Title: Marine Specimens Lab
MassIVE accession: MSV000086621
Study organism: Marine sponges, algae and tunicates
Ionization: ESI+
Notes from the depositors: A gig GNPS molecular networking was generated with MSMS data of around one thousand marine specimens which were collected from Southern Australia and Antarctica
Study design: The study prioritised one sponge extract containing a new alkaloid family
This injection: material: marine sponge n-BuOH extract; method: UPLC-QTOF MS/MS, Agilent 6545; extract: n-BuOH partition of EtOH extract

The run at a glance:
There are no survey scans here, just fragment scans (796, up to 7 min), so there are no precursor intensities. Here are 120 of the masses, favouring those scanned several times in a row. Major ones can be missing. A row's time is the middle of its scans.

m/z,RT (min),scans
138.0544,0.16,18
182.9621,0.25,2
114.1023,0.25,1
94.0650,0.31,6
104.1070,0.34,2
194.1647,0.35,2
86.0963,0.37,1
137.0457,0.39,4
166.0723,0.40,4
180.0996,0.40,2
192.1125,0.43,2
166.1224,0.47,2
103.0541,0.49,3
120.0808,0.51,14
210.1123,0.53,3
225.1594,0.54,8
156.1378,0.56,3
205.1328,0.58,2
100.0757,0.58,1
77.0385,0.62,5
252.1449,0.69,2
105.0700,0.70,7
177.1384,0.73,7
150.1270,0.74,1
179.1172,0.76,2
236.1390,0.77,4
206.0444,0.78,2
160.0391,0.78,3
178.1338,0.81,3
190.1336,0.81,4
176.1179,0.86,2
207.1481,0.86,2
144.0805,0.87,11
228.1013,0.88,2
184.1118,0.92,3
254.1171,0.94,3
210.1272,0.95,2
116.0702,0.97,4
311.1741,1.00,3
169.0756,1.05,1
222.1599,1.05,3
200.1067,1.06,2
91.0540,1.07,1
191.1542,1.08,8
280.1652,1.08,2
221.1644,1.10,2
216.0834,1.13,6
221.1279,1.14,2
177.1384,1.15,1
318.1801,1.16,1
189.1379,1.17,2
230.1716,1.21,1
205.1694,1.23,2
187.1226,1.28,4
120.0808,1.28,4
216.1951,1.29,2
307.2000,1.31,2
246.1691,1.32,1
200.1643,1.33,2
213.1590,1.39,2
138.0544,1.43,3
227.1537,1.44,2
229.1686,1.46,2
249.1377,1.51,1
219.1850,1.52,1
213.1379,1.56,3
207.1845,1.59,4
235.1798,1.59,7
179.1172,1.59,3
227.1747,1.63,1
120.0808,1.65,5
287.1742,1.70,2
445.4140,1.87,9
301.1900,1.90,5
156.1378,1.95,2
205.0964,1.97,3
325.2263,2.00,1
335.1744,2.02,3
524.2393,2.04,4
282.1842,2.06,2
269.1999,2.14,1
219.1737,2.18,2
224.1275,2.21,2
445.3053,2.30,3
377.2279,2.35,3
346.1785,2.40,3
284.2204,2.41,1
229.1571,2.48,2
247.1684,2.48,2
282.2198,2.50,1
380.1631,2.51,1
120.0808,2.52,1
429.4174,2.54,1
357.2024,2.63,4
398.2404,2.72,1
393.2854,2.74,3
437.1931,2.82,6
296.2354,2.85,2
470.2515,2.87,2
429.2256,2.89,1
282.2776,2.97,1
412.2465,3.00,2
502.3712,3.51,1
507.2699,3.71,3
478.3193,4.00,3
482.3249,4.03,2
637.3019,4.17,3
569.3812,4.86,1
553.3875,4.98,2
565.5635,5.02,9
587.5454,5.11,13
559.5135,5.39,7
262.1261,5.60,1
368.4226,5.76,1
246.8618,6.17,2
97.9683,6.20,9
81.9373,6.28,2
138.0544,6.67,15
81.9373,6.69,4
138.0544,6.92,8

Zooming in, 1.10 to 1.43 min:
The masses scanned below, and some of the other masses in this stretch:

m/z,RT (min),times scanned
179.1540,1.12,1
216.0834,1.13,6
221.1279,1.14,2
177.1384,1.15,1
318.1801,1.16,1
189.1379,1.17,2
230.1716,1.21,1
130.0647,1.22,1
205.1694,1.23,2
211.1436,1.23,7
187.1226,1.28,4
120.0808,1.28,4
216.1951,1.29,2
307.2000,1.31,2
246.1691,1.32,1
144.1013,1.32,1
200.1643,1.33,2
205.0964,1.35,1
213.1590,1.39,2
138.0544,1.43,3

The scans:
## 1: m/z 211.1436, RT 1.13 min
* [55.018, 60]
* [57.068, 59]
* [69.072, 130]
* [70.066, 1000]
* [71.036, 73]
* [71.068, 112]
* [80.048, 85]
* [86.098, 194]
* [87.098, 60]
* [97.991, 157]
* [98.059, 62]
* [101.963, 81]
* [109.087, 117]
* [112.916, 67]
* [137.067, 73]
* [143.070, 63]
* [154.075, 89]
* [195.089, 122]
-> Likely formula C11H18N2O2 ([M+H]+, ion C11H19N2O2+). Likely class: Carboxylic acids and derivatives.
Peak assignments: 55.018: C3H3O+; 70.066: C4H8N+; 80.048: C5H6N+; 98.059: C5H8NO+
Chance of each structure: Cyclo(proline-leucine), CC(C)CC1NC(=O)C2CCCN2C1=O as [M+H]+ (24%); Pro-ile, CCC(C)C(NC(=O)C1CCCN1)C(=O)O as [M+H-H2O]+ (14%); other (62%)

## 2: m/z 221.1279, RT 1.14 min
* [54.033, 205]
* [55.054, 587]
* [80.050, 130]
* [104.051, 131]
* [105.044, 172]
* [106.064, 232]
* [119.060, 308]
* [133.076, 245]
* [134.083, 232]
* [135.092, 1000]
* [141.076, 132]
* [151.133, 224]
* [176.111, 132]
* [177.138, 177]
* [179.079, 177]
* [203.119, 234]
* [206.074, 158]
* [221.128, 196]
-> Tentative composition C12H17N2O2+.
Peak assignments: 54.033: C3H4N+; 55.054: C4H7+; 80.050: C5H6N+; 104.051: C7H6N+; 105.044: C6H5N2+; 106.064: C7H8N+; 119.060: C7H7N2+; 133.076: C8H9N2+; 135.092: C8H11N2+; 177.138: C11H17N2+; 203.119: C12H15N2O+; 221.128: C12H17N2O2+ (precursor)

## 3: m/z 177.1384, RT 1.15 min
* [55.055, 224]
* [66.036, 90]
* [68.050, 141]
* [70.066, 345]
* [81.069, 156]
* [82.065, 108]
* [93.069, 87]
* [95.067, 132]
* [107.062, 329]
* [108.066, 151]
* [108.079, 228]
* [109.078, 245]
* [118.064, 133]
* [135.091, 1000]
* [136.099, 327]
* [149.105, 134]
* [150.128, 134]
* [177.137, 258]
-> Likely formula C11H16N2 ([M+H]+, ion C11H17N2+).
Peak assignments: 55.055: C4H7+; 68.050: C4H6N+; 70.066: C4H8N+; 81.069: C6H9+; 82.065: C5H8N+; 93.069: C7H9+; 118.064: C8H8N+; 135.091: C8H11N2+; 150.128: C10H16N+; 177.137: C11H17N2+ (precursor)

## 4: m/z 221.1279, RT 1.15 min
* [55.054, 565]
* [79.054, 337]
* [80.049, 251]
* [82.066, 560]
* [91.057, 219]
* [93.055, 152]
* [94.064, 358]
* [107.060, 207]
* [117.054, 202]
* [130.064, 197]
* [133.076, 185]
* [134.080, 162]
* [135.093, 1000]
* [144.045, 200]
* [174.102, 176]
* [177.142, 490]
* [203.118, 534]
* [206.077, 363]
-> Tentative composition C12H17N2O2+.
Peak assignments: 55.054: C4H7+; 79.054: C6H7+; 80.049: C5H6N+; 82.066: C5H8N+; 94.064: C6H8N+; 107.060: C6H7N2+; 130.064: C9H8N+; 133.076: C8H9N2+; 144.045: C9H6NO+; 203.118: C12H15N2O+

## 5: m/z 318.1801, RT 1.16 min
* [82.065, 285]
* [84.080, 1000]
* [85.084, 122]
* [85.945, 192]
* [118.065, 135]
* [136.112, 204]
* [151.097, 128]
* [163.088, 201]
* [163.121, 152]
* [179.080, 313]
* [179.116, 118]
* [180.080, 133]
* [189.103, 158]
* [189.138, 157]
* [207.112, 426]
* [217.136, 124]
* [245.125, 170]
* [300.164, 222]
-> Mass differences fit C5H7NO3 to 189.138. Small ions: 136.112 C9H14N+, 118.065 C8H8N+, 84.080 C5H10N+, 82.065 C5H8N+. Possible markers: 84.080 (lysine or pipecolate immonium). Tentative formulas, best first: C17H24N3O3+ 0.30. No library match.

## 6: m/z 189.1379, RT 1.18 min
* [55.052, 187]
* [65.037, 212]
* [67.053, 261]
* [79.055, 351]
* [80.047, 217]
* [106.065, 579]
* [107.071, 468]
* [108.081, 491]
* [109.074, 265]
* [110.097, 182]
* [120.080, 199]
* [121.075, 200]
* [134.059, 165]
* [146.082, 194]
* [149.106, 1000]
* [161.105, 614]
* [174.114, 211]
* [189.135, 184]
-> Tentative composition C12H17N2+.
Peak assignments: 67.053: C5H7+; 79.055: C6H7+; 106.065: C7H8N+; 108.081: C7H10N+; 109.074: C6H9N2+; 110.097: C7H12N+; 120.080: C8H10N+; 121.075: C7H9N2+; 149.106: C9H13N2+

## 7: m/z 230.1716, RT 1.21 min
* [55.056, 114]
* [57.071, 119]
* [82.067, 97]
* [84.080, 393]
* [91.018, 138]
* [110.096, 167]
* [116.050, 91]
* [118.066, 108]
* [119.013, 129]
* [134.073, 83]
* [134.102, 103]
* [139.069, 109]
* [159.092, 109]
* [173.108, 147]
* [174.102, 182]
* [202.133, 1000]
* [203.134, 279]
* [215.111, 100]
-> No confident formula. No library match.

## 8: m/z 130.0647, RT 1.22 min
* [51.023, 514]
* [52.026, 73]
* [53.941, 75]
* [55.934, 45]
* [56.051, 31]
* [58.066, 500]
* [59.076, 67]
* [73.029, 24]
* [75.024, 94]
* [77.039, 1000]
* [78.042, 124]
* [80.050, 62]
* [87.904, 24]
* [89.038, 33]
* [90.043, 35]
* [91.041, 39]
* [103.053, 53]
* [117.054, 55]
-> The ion is C9H8N+.
Peak assignments: 51.023: C4H3+; 77.039: C6H5+; 80.050: C5H6N+; 103.053: C8H7+

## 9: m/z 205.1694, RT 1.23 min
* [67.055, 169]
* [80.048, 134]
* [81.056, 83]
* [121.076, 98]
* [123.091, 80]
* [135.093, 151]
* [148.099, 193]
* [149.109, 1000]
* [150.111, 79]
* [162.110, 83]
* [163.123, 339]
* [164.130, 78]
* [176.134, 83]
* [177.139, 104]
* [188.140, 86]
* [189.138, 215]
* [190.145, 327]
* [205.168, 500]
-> Likely formula C13H20N2 ([M+H]+, ion C13H21N2+).
Peak assignments: 67.055: C5H7+; 80.048: C5H6N+; 121.076: C7H9N2+; 123.091: C7H11N2+; 135.093: C8H11N2+; 149.109: C9H13N2+; 163.123: C10H15N2+; 177.139: C11H17N2+; 189.138: C12H17N2+; 205.168: C13H21N2+ (precursor)

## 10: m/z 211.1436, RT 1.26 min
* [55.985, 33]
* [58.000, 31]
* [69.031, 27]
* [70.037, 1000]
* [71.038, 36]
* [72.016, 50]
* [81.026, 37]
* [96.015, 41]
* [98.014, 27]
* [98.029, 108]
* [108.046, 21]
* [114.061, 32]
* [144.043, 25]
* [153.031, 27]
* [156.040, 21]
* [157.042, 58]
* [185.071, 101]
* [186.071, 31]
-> The ion is C11H19N2O2+. A better scan would help confirm this. Some main peaks are unassigned, so the spectrum may be mixed.

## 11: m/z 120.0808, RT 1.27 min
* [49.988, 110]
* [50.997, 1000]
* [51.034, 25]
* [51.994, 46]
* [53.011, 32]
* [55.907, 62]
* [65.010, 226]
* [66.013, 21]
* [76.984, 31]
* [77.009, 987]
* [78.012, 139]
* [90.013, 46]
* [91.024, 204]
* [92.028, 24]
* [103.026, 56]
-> The ion is C8H10N+. A better scan would help confirm this. Some main peaks are unassigned, so the spectrum may be mixed.

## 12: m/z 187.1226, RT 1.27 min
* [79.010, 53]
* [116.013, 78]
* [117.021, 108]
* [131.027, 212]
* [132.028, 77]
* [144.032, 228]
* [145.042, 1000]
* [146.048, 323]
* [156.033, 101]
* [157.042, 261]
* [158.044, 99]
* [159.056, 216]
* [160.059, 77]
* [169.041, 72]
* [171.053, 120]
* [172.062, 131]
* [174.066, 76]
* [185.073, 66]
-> The ion is C12H15N2+. A better scan would help confirm this. Some main peaks are unassigned, so the spectrum may be mixed.

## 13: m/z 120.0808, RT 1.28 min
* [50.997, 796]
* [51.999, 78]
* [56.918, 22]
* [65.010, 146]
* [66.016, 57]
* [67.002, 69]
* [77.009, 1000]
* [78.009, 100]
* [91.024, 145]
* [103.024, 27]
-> The ion is C8H10N+. A better scan would help confirm this. Some main peaks are unassigned, so the spectrum may be mixed.

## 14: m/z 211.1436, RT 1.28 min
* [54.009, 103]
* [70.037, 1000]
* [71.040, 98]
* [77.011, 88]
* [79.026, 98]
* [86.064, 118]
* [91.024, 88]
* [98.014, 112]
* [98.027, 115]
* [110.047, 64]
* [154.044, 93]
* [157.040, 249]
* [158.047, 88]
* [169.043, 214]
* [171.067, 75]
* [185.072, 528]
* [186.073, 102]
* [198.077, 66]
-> The ion is C11H19N2O2+. A better scan would help confirm this. Some main peaks are unassigned, so the spectrum may be mixed.

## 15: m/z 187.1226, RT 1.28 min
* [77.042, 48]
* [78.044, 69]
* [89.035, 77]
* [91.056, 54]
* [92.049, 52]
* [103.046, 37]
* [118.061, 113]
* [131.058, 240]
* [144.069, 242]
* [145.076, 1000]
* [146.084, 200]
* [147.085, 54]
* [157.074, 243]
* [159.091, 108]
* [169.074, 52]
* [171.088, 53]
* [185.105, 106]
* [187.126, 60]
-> Likely formula C12H14N2 ([M+H]+, ion C12H15N2+).
Peak assignments: 92.049: C6H6N+; 145.076: C9H9N2+; 157.074: C10H9N2+; 159.091: C10H11N2+

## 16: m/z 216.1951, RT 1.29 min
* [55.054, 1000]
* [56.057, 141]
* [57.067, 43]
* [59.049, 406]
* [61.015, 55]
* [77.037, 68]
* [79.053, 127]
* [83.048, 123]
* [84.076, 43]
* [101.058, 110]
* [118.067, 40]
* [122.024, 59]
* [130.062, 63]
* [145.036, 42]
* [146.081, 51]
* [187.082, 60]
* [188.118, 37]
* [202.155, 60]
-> Tentative composition C12H26NO2+.
Peak assignments: 55.054: C4H7+; 59.049: C3H7O+; 77.037: C6H5+; 83.048: C5H7O+; 101.058: C5H9O2+

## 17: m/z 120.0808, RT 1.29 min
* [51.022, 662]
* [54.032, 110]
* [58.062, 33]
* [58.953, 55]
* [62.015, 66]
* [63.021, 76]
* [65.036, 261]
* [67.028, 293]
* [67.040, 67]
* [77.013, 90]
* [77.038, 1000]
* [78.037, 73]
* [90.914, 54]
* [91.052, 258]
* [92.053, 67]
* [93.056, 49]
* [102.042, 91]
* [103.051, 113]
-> Tentative composition C8H10N+. May be an in-source fragment.
Peak assignments: 51.022: C4H3+; 63.021: C5H3+; 77.038: C6H5+

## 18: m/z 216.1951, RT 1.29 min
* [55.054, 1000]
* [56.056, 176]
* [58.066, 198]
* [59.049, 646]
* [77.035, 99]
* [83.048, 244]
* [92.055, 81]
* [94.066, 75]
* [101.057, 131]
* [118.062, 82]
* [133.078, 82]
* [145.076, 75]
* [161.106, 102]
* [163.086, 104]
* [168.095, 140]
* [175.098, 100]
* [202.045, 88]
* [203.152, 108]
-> Likely formula C12H25NO2 ([M+H]+, ion C12H26NO2+).
Peak assignments: 55.054: C4H7+; 58.066: C3H8N+; 59.049: C3H7O+; 83.048: C5H7O+; 94.066: C6H8N+

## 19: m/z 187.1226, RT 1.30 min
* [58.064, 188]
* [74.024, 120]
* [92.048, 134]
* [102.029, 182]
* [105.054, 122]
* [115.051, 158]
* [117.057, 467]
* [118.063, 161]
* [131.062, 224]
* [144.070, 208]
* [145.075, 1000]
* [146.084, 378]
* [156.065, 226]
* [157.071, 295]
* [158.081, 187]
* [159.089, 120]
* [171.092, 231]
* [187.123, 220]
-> Likely formula C12H14N2 ([M+H]+, ion C12H15N2+).
Peak assignments: 58.064: C3H8N+; 92.048: C6H6N+; 131.062: C8H7N2+; 145.075: C9H9N2+; 171.092: C11H11N2+; 187.123: C12H15N2+ (precursor)
Chance of each structure for C12H14N2 [M+H]+: 1-Phenyl-3-propyl-pyrazole, CCCc1ccn(-c2ccccc2)n1 (15%); C1=CCc2nc3c(nc2C1)CCCC3 (in silico) (5%); 3-methyl-6,7,8,9-tetrahydro-5H-pyrido[4,3-b]indole, Cc1cc2[nH]c3c(c2cn1)CCCC3 (5%); other (75%)

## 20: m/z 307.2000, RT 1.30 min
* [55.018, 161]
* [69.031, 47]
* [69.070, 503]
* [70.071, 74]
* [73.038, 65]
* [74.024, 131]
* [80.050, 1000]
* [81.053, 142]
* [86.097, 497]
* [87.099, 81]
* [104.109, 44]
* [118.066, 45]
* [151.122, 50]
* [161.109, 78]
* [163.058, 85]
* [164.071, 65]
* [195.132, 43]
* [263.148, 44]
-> Tentative formulas, best first: C17H27N2O3+ 0.58. Top candidate: [M+H]+ of C17H26N2O3. Assuming C17H27N2O3+: fragment formulas: 164.071 C9H10NO2+, 161.109 C10H13N2+, 151.122 C9H15N2+, 118.066 C8H8N+, 86.097 C5H12N+, 80.050 C5H6N+, 74.024 C2H4NO2+, 73.038 C2H5N2O+, 69.070 C5H9+, 55.018 C3H3O+. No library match.

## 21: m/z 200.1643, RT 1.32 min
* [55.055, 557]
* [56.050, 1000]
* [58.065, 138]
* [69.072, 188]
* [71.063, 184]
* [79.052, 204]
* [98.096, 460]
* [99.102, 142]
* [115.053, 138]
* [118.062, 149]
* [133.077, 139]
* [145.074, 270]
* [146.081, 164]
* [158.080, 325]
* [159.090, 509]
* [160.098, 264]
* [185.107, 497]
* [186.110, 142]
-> Likely formula C11H21NO2 ([M+H]+, ion C11H22NO2+). Some main peaks are unassigned, so the spectrum may be mixed.

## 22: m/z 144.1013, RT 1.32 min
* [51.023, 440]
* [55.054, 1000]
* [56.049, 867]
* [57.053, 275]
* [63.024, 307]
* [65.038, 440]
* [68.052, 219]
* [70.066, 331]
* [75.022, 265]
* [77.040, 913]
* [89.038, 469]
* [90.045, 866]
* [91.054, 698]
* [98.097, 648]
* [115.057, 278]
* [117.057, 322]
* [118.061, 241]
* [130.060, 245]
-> The ion is C7H14NO2+.
Peak assignments: 51.023: C4H3+; 55.054: C4H7+; 56.049: C3H6N+; 63.024: C5H3+; 65.038: C5H5+; 70.066: C4H8N+; 91.054: C7H7+; 98.097: C6H12N+

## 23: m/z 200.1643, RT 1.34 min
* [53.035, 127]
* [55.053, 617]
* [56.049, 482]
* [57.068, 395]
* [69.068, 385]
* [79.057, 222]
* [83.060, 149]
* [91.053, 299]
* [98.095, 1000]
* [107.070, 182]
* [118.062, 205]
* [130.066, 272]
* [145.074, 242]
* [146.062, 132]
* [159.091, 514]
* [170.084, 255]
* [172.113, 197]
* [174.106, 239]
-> Likely formula C11H21NO2 ([M+H]+, ion C11H22NO2+). Some main peaks are unassigned, so the spectrum may be mixed.

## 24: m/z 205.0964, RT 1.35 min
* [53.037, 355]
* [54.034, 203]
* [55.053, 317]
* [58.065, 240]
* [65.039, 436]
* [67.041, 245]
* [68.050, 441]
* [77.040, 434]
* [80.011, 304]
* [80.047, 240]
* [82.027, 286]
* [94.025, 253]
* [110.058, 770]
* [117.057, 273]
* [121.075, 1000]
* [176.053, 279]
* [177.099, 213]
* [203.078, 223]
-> Likely formula C11H12N2O2 ([M+H]+, ion C11H13N2O2+).

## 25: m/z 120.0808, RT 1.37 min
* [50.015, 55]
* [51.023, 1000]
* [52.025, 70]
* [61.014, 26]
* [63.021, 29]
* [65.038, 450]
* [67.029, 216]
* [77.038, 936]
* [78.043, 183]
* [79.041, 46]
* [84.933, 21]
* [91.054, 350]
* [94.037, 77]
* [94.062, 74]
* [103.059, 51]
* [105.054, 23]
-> The ion is C8H10N+. Likely class: Benzene and substituted derivatives.
Peak assignments: 51.023: C4H3+; 65.038: C5H5+; 77.038: C6H5+; 91.054: C7H7+

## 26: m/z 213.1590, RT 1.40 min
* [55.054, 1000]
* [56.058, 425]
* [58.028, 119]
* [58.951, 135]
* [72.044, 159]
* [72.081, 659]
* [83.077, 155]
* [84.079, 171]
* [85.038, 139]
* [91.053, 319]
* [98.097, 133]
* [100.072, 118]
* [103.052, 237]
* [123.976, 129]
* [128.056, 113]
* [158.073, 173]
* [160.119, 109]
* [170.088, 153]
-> Tentative composition C11H21N2O2+.
Peak assignments: 55.054: C4H7+; 58.028: C2H4NO+; 72.044: C3H6NO+; 72.081: C4H10N+; 85.038: C3H5N2O+; 91.053: C7H7+; 98.097: C6H12N+

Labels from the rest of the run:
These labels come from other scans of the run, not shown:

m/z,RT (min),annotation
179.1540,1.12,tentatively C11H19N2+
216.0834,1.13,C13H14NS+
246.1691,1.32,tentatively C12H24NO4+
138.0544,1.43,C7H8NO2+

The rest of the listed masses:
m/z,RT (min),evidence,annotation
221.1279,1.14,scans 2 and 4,tentatively C12H17N2O2+
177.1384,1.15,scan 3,probably C11H16N2 [M+H]+
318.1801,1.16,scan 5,unknown
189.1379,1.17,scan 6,tentatively C12H17N2+
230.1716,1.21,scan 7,unknown
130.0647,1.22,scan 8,C9H8N+
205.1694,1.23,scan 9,probably C13H20N2 [M+H]+
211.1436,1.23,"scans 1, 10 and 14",probably C11H18N2O2 [M+H]+
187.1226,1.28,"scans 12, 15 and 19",probably C12H14N2 [M+H]+
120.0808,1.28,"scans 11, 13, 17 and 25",probably C8H10N+ (the spectrum may be mixed)
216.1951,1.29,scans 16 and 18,probably C12H25NO2 [M+H]+
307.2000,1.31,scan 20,unknown
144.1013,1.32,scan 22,C7H14NO2+
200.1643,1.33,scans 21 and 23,probably C11H21NO2 [M+H]+ (the spectrum may be mixed)
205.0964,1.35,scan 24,probably C11H12N2O2 [M+H]+
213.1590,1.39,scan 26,tentatively C11H21N2O2+